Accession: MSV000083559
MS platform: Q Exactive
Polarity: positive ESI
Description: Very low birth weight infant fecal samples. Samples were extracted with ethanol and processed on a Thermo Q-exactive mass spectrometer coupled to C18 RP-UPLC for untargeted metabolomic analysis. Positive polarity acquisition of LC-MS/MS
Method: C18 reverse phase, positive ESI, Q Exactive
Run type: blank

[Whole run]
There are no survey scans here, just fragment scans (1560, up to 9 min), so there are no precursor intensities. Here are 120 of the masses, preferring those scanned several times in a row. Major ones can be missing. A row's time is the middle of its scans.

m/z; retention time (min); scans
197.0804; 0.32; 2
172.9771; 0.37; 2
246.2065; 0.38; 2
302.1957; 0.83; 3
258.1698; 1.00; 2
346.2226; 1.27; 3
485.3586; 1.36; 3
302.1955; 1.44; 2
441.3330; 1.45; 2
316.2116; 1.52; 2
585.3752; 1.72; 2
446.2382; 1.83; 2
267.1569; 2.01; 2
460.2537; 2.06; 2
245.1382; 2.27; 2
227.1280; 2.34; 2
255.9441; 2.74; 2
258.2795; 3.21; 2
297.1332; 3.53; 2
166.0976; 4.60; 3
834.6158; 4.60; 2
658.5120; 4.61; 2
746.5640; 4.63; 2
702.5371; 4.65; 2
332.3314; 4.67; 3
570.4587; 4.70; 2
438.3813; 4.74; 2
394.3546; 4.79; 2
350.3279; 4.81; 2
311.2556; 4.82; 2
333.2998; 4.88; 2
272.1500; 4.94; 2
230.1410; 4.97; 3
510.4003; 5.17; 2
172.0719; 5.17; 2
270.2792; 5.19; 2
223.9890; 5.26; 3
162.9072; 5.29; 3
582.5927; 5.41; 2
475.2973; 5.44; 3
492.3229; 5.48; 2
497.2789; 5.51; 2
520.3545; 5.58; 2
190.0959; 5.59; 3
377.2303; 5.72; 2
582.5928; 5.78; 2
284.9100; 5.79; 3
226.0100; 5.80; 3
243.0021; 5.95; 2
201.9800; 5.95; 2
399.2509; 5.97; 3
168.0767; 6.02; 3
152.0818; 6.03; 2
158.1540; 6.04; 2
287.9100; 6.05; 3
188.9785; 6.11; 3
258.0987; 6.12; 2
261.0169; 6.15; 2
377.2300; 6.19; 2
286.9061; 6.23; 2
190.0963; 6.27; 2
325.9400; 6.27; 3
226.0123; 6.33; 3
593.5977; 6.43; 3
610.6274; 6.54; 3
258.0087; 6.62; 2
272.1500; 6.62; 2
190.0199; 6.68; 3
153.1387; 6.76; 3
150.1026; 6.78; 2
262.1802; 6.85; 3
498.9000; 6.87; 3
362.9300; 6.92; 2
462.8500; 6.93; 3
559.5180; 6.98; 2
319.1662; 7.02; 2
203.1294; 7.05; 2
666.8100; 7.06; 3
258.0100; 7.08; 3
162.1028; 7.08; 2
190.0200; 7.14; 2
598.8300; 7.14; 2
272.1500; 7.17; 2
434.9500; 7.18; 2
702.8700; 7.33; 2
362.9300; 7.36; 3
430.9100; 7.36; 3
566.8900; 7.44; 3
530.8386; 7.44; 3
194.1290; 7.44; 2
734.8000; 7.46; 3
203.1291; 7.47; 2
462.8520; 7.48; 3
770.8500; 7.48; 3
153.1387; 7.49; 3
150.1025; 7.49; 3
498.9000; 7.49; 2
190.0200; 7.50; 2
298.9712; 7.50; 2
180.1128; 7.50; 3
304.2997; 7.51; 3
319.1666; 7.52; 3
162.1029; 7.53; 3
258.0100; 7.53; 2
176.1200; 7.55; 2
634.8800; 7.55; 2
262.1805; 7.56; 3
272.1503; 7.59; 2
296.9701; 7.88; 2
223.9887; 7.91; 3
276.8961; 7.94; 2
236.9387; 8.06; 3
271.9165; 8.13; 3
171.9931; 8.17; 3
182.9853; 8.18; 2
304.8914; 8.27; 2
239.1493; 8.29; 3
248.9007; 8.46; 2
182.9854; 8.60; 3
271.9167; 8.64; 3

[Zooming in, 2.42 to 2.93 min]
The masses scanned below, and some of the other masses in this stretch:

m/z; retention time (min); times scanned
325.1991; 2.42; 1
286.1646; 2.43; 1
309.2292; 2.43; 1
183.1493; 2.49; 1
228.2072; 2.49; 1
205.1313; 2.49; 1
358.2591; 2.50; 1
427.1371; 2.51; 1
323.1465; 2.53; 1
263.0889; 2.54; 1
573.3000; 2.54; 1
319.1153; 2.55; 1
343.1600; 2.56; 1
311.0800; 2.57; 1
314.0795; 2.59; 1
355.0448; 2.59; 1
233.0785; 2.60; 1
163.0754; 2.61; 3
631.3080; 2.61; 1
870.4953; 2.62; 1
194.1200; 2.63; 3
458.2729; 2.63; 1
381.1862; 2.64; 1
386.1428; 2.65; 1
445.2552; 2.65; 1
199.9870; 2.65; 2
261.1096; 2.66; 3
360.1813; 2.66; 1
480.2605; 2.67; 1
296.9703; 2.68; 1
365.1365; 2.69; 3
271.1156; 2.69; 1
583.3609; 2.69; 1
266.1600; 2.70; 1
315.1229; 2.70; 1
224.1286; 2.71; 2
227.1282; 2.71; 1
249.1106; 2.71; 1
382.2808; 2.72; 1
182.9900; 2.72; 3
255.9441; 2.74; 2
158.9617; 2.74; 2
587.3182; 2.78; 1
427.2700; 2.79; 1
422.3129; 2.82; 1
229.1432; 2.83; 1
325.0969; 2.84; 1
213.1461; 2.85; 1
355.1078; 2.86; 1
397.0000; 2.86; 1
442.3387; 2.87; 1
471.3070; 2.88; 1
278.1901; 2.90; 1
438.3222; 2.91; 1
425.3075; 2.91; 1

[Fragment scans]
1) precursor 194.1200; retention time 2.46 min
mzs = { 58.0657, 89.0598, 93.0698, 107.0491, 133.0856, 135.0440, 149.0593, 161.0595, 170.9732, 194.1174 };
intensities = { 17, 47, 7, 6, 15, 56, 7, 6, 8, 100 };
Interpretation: C11H16NO2+; most likely C11H15NO2 as [M+H]+. No structure assigned.
Fragment ions: 194.1174 = precursor; 149.0593 = C9H9O2+ loss of C2H7N; 135.0440 = C8H7O2+ loss of C3H9N; 107.0491 = C7H7O+ loss of C4H9NO; 93.0698 = C7H9+ loss of C4H7NO2; 58.0657 = C3H8N+ loss of C8H8O2

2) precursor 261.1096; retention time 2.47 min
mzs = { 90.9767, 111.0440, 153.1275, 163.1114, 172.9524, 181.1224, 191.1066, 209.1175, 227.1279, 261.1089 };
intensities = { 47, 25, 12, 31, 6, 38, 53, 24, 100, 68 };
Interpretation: C13H18NaO4+; most likely C13H18O4 as [M+Na]+. No structure assigned. Another ion of the same compound would help confirm this.
Fragment ions: 261.1089 = precursor; 209.1175 = C12H17O3+ loss of CHNaO; 191.1066 = C12H15O2+ loss of CH3NaO2; 181.1224 = C11H17O2+ loss of C2HNaO2; 163.1114 = C11H15O+ loss of C2H3NaO3; 153.1275 = C10H17O+ loss of C3HNaO3; 111.0440 = C6H7O2+ loss of C7H11NaO2

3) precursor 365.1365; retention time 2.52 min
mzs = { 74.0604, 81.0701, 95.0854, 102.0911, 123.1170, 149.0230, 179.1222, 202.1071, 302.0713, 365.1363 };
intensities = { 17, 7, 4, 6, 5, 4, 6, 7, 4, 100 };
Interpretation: Ion formula probably C20H22NaO5+. This scan alone may not settle the call.

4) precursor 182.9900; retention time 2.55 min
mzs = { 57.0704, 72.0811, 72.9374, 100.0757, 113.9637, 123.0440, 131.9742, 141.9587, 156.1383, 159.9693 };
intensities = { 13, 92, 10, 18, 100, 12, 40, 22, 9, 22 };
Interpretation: Reads as inorganic or metal-containing ion. This scan alone may not settle the call.

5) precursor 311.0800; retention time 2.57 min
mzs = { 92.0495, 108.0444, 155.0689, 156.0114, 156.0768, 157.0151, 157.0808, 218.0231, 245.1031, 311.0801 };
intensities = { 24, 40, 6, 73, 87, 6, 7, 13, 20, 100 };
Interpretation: Putatively Sulfadimethoxine (C12H14N4O4S, [M+H]+): c1(NS(=O)(=O)c2ccc(N)cc2)cc(OC)nc(OC)n1 Could also be Sulfadoxine (COc1ncnc(NS(=O)(=O)c2ccc(N)cc2)c1OC).
Fragment ions: 311.0801 = precursor; 245.1031 = C12H13N4O2+ loss of H2O2S; 218.0231 = C6H8N3O4S+ loss of C6H7N; 156.0768 = C6H10N3O2+ loss of C6H5NO2S; 156.0114 = C6H6NO2S+ loss of C6H9N3O2; 108.0444 = C6H6NO+; 92.0495 = C6H6N+

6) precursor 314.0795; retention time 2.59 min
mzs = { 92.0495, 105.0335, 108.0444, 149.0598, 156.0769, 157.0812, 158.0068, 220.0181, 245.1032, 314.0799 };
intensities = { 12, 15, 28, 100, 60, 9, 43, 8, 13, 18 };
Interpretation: Small ions: 92.0495 C6H6N+.

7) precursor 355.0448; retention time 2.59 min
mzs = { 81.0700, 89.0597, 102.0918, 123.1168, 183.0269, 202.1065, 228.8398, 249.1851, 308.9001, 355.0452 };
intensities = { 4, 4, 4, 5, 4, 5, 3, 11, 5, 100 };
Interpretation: Elutes with scan 5, and the two masses fit one molecule, C12H14N4O4S, as [M+H]+ there and [M+2Na-H]+ here. Going by this scan only: Small ions: 123.1168 C9H15+, 102.0918 C5H12NO+, 89.0597 C4H9O2+, 81.0700 C6H9+. Often a marker: 89.0597 (polyethylene glycol unit); isomers are possible.

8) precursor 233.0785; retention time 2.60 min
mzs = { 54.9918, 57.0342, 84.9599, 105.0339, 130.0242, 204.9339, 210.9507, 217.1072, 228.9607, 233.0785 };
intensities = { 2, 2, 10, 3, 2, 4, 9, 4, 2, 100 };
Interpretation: Ion formula probably C11H14NaO4+.

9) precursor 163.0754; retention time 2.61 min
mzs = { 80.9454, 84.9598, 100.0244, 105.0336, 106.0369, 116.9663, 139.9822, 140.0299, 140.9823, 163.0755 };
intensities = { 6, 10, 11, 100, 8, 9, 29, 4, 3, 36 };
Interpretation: Composition C10H11O2+; not identified further. This scan alone may not settle the call.
Fragment ions: 163.0755 = precursor; 105.0336 = C7H5O+ loss of C3H6O

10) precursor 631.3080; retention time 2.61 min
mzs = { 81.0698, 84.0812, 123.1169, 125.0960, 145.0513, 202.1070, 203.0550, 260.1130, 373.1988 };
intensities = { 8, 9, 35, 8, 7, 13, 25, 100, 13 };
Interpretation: Ion formula probably C32H48NaO11+. Another ion of the same compound would help confirm this. Much of the strong signal is not assigned to this ion.

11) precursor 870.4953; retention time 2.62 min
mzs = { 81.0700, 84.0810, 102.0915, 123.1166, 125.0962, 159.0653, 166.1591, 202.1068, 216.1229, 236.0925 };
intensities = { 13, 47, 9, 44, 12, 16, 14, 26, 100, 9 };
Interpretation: Small ions: 166.1591 C11H20N+, 123.1166 C9H15+, 84.0810 C5H10N+, 81.0700 C6H9+. Often a marker: 84.0810 (lysine or pipecolate immonium); isomers are possible.

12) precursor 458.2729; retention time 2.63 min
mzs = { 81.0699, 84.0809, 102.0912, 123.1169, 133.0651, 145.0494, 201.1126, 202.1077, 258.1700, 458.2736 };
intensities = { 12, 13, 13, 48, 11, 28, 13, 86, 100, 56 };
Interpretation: Small ions: 123.1169 C9H15+, 84.0809 C5H10N+, 81.0699 C6H9+. Candidate ion formulas, none certain: C23H40NO8+, score 0.19.

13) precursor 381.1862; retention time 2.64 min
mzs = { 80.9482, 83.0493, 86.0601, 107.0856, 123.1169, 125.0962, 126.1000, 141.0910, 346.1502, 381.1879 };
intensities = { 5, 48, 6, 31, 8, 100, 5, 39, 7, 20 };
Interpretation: Ion formula probably C18H30NaO7+. Another ion of the same compound would help confirm this.
Fragment ions: 381.1879 = precursor; 141.0910 = C8H13O2+; 125.0962 = C8H13O+; 123.1169 = C9H15+; 107.0856 = C8H11+; 83.0493 = C5H7O+

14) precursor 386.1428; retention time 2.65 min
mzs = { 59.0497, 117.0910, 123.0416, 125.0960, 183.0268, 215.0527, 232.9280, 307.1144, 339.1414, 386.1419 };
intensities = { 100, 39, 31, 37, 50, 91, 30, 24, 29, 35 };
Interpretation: Small ions: 59.0497 C3H7O+. Candidate ion formulas, none certain: C21H24NO4S+, score 0.28; C15H25NNaO9+, score 0.11.

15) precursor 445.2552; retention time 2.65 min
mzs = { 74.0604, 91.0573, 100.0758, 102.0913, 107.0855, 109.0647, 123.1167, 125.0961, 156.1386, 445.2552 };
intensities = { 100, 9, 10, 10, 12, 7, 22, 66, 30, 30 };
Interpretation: Small ions: 123.1167 C9H15+, 107.0855 C8H11+, 74.0604 C3H8NO+. Candidate ion formulas, none certain: C21H37N2O8+, score 0.13.

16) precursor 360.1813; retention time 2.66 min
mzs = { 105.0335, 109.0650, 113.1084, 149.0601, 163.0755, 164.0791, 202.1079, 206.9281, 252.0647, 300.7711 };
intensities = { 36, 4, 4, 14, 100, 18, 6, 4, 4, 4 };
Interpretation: [M+NH4]+ of C20H22O5; best candidate, uncertain: Di(propylene glycol) dibenzoate, CC(COCC(C)OC(=O)c1ccccc1)OC(=O)c1ccccc1.
Ranked candidates for C20H22O5 [M+NH4]+: Di(propylene glycol) dibenzoate, CC(COCC(C)OC(=O)c1ccccc1)OC(=O)c1ccccc1, p=0.60; 2-(2-benzoyloxypropoxy)propyl benzoate, CC(COC(=O)c1ccccc1)OCC(C)OC(=O)c1ccccc1, p=0.14; 2-(1-benzoyloxypropan-2-yloxy)propyl benzoate, CC(COC(=O)c1ccccc1)OC(C)COC(=O)c1ccccc1, p=0.06; 3-(3-benzoyloxypropoxy)propyl benzoate, O=C(OCCCOCCCOC(=O)c1ccccc1)c1ccccc1, p=0.04; other, p=0.16
Fragment ions: 202.1079 = C9H16NO4+ loss of C11H10O; 163.0755 = C10H11O2+ loss of C10H15NO3; 149.0601 = C9H9O2+; 105.0335 = C7H5O+

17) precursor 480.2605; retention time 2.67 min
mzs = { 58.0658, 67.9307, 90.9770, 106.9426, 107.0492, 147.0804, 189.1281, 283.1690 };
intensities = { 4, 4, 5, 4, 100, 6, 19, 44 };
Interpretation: Tentatively OCC1OC(OC(CCCCc2ccc(O)cc2)CCc2ccc(O)cc2)C(O)C(O)C1O or a related isomer (C25H34O8, [M+NH4]+). Likely class: Diarylheptanoids.
Fragment ions: 283.1690 = C19H23O2+ loss of C6H15NO6; 189.1281 = C13H17O+; 147.0804 = C10H11O+; 107.0492 = C7H7O+

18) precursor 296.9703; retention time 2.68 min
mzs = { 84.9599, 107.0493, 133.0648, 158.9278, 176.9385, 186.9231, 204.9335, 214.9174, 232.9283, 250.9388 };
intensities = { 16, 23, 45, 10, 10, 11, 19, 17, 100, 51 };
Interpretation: Reads as inorganic or metal-containing ion.

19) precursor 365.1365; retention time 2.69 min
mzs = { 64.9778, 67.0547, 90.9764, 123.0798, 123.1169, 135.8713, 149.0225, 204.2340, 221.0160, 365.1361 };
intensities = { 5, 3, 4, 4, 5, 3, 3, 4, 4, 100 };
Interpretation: Ion formula probably C20H22NaO5+. This scan alone may not settle the call.

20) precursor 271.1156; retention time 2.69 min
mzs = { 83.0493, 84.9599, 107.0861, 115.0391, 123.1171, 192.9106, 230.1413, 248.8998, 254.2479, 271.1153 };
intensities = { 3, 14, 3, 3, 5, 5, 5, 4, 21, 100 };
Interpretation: Composition C11H20NaO6+; not identified further. Another ion of the same compound would help confirm this.

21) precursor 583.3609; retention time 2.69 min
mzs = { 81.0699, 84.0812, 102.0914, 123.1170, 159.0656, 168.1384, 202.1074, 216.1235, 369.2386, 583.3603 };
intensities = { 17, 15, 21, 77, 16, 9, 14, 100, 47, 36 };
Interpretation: Small ions: 123.1170 C9H15+, 84.0812 C5H10N+, 81.0699 C6H9+. Candidate ion formulas, none certain: C30H51N2O9+, score 0.11.

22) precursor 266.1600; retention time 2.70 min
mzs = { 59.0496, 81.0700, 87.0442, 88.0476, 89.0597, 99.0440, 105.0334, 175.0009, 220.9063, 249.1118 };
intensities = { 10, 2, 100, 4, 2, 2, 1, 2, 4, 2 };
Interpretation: C11H24NO6+; most likely C11H20O6 as [M+NH4]+. No structure assigned.
Fragment ions: 87.0442 = C4H7O2+ loss of C7H17NO4; 59.0496 = C3H7O+

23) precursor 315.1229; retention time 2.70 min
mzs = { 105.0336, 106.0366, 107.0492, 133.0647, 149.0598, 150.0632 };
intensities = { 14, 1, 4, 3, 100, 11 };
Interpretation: [M+H]+ of C18H18O5, probably Diethylene glycol dibenzoate, O=C(OCCOCCOC(=O)c1ccccc1)c1ccccc1.
Ranked candidates for C18H18O5 [M+H]+: Diethylene glycol dibenzoate, O=C(OCCOCCOC(=O)c1ccccc1)c1ccccc1, p=0.84; other, p=0.16
Fragment ions: 149.0598 = C9H9O2+ (piece *CCOC(=O)c1ccccc1); 107.0492 = C7H7O+ (piece *C(=O)c1ccccc1); 105.0336 = C7H5O+ benzoyl

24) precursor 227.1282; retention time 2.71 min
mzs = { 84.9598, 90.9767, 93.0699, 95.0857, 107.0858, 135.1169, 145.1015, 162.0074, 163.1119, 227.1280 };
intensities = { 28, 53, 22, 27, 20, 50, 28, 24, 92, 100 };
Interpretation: C12H19O4+; most likely C12H18O4 as [M+H]+. No structure assigned.
Fragment ions: 227.1280 = precursor; 163.1119 = C11H15O+ loss of CH2O2 + H2O; 145.1015 = C11H13+; 135.1169 = C10H15+ loss of C2H4O4; 107.0858 = C8H11+ loss of C4H8O4; 95.0857 = C7H11+ loss of C5H8O4; 93.0699 = C7H9+ loss of C5H10O4

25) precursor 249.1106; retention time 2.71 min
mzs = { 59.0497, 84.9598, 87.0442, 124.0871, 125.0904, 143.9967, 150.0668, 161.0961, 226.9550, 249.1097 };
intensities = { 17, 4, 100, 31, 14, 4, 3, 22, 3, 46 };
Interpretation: Appears at about the same time as scan 24, and the two masses fit one molecule, C12H18O4, as [M+H]+ there and [M+Na]+ here. The ion is then C12H18NaO4+.
Fragment ions: 249.1097 = precursor; 161.0961 = C11H13O+; 87.0442 = C4H7O2+ loss of C8H11NaO2; 59.0497 = C3H7O+ loss of C9H11NaO3

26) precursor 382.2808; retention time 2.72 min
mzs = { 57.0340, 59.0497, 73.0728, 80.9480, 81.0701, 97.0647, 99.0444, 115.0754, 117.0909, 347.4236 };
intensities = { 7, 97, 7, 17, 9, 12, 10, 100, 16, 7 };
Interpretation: C18H40NO7+; most likely C18H36O7 as [M+NH4]+. No structure assigned. Likely class: Organooxygen compounds.
Fragment ions: 117.0909 = C6H13O2+; 115.0754 = C6H11O2+; 99.0444 = C5H7O2+; 97.0647 = C6H9O+; 81.0701 = C6H9+; 59.0497 = C3H7O+; 57.0340 = C3H5O+

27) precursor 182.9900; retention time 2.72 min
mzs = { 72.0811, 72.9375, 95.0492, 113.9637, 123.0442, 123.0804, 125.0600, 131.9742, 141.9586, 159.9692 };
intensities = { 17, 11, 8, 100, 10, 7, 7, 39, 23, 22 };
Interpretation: Reads as inorganic or metal-containing ion. This scan alone may not settle the call.

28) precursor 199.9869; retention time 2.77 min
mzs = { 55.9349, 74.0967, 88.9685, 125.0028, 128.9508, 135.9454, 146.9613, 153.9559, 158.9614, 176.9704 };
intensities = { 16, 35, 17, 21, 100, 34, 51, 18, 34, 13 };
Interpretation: Reads as inorganic or metal-containing ion.

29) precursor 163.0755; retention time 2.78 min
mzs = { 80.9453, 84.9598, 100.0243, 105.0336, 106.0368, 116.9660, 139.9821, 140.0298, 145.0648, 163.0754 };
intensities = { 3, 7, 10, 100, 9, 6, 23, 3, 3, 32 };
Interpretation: Composition C10H11O2+; not identified further. This scan alone may not settle the call.
Ranked candidates: 3-hydroxypropyl benzoate, O=C(OCCCO)c1ccccc1 as [M+H-H2O]+, p=0.04; Benzoylacetone, CC(=O)CC(=O)c1ccccc1 as [M+H]+, p=0.04; Allyl benzoate, C=CCOC(=O)c1ccccc1 as [M+H]+, p=0.03; other, p=0.89
Fragment ions: 163.0754 = precursor; 105.0336 = C7H5O+ loss of C3H6O

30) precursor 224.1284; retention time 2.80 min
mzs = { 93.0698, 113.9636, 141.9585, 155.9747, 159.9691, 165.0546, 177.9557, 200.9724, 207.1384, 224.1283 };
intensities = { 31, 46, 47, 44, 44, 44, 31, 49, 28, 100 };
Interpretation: Ion formula probably C12H18NO3+. Much of the strong signal is not assigned to this ion.

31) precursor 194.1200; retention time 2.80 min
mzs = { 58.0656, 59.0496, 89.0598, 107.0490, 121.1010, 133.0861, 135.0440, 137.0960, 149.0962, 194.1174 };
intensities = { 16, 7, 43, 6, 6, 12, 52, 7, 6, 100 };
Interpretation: C11H16NO2+; most likely C11H15NO2 as [M+H]+. No structure assigned.
Fragment ions: 194.1174 = precursor; 149.0962 = C10H13O+ loss of CH3NO; 137.0960 = C9H13O+ loss of C2H3NO; 135.0440 = C8H7O2+ loss of C3H9N; 121.1010 = C9H13+ loss of C2H3NO2; 107.0490 = C7H7O+ loss of C4H9NO; 59.0496 = C3H7O+ loss of C8H9NO; 58.0656 = C3H8N+ loss of C8H8O2

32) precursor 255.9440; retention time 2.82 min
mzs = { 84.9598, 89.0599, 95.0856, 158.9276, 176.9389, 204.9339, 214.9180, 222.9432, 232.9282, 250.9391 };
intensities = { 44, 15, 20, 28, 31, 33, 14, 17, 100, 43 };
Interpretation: Reads as inorganic or metal-containing ion.

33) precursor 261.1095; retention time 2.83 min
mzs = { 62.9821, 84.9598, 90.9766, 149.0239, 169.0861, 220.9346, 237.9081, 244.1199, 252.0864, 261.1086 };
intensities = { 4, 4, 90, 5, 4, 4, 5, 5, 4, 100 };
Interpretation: Composition C13H18NaO4+; not identified further. Another ion of the same compound would help confirm this.

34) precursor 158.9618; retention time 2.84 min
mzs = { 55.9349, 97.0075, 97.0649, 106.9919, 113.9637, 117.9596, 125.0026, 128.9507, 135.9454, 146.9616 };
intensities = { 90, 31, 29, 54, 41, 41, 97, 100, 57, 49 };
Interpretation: Reads as salt cluster ion.

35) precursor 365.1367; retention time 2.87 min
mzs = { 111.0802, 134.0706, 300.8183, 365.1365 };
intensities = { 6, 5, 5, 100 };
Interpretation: Ion formula probably C20H22NaO5+. This scan alone may not settle the call.
Fragment ions: 365.1365 = precursor; 111.0802 = C7H11O+

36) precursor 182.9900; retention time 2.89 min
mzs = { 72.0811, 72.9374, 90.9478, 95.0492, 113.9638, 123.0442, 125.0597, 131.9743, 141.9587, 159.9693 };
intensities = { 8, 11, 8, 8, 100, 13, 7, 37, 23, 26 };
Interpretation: Reads as inorganic or metal-containing ion. This scan alone may not settle the call.

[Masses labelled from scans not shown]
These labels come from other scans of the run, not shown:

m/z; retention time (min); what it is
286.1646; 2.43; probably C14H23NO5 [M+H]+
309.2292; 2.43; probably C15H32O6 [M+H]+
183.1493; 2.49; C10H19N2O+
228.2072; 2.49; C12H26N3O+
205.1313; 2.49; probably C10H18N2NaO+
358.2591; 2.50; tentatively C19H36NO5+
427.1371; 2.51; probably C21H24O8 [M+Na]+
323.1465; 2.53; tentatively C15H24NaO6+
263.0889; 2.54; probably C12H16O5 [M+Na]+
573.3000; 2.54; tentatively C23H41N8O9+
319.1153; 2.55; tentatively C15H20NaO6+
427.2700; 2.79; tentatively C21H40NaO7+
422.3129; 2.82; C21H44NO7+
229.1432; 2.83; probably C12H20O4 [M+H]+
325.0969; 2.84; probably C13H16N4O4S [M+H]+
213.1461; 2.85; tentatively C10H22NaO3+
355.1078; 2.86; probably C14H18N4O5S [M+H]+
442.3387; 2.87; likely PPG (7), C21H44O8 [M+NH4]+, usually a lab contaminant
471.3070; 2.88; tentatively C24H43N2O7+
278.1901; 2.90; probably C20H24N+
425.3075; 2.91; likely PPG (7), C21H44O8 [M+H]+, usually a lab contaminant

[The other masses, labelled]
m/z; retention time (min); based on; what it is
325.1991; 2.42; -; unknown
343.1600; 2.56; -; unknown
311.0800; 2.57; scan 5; putatively Sulfadimethoxine or an isomer, C12H14N4O4S [M+H]+, often an added standard
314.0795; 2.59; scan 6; unknown
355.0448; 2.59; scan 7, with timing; probably [M+2Na-H]+ of the molecule that gives 311.0800 (putatively Sulfadimethoxine or an isomer), often an added standard
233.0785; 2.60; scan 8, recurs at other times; tentatively C11H14NaO4+ (perhaps background, or a peak's tail)
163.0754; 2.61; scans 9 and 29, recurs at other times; probably C10H11O2+ (perhaps background, or a peak's tail)
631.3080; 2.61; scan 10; tentatively C32H48NaO11+ (the spectrum may be mixed)
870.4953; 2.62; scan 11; unknown
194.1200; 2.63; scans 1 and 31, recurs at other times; probably C11H15NO2 [M+H]+ (perhaps background, or a peak's tail)
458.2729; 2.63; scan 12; unknown
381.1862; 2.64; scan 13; tentatively C18H30NaO7+
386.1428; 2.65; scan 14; unknown
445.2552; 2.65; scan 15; unknown
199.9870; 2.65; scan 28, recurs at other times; probably an inorganic or metal-containing ion (perhaps background, or a peak's tail)
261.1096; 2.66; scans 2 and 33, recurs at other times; probably C13H18O4 [M+Na]+ (perhaps background, or a peak's tail)
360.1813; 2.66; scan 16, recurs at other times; tentatively Di(propylene glycol) dibenzoate, C20H22O5 [M+NH4]+, usually a lab contaminant (perhaps background, or a peak's tail)
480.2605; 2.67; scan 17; tentatively OCC1OC(OC(CCCCc2ccc(O)cc2)CCc2ccc(O)cc2)C(O)C(O)C1O or an isomer, C25H34O8 [M+NH4]+
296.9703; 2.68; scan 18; probably an inorganic or metal-containing ion
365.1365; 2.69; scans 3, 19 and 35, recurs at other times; tentatively C20H22NaO5+ (perhaps background, or a peak's tail)
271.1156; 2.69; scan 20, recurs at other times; probably C11H20NaO6+ (perhaps background, or a peak's tail)
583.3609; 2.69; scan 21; unknown
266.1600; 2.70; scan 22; probably C11H20O6 [M+NH4]+
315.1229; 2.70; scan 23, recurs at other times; likely Diethylene glycol dibenzoate, C18H18O5 [M+H]+, usually a lab contaminant (perhaps background, or a peak's tail)
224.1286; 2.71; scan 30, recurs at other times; tentatively C12H18NO3+ (the spectrum may be mixed) (perhaps background, or a peak's tail)
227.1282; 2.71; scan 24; probably C12H18O4 [M+H]+
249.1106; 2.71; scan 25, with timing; probably [M+Na]+ of the molecule that gives 227.1282 (C12H18O4)
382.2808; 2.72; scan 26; probably C18H36O7 [M+NH4]+
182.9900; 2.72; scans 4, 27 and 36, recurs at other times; probably an inorganic or metal-containing ion (perhaps background, or a peak's tail)
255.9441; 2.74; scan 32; probably an inorganic or metal-containing ion
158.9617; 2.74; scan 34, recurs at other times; probably a salt cluster ion (perhaps background, or a peak's tail)
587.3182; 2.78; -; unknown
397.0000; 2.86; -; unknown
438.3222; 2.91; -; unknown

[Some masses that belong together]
- At 2.57 min, 2 masses probably come from one molecule, putatively Sulfadimethoxine or an isomer (C12H14N4O4S), often an added standard: 311.0800 [M+H]+ and 355.0448 [M+2Na-H]+.
- At 2.71 min, 2 masses probably come from one molecule, C12H18O4: 227.1282 [M+H]+ and 249.1106 [M+Na]+.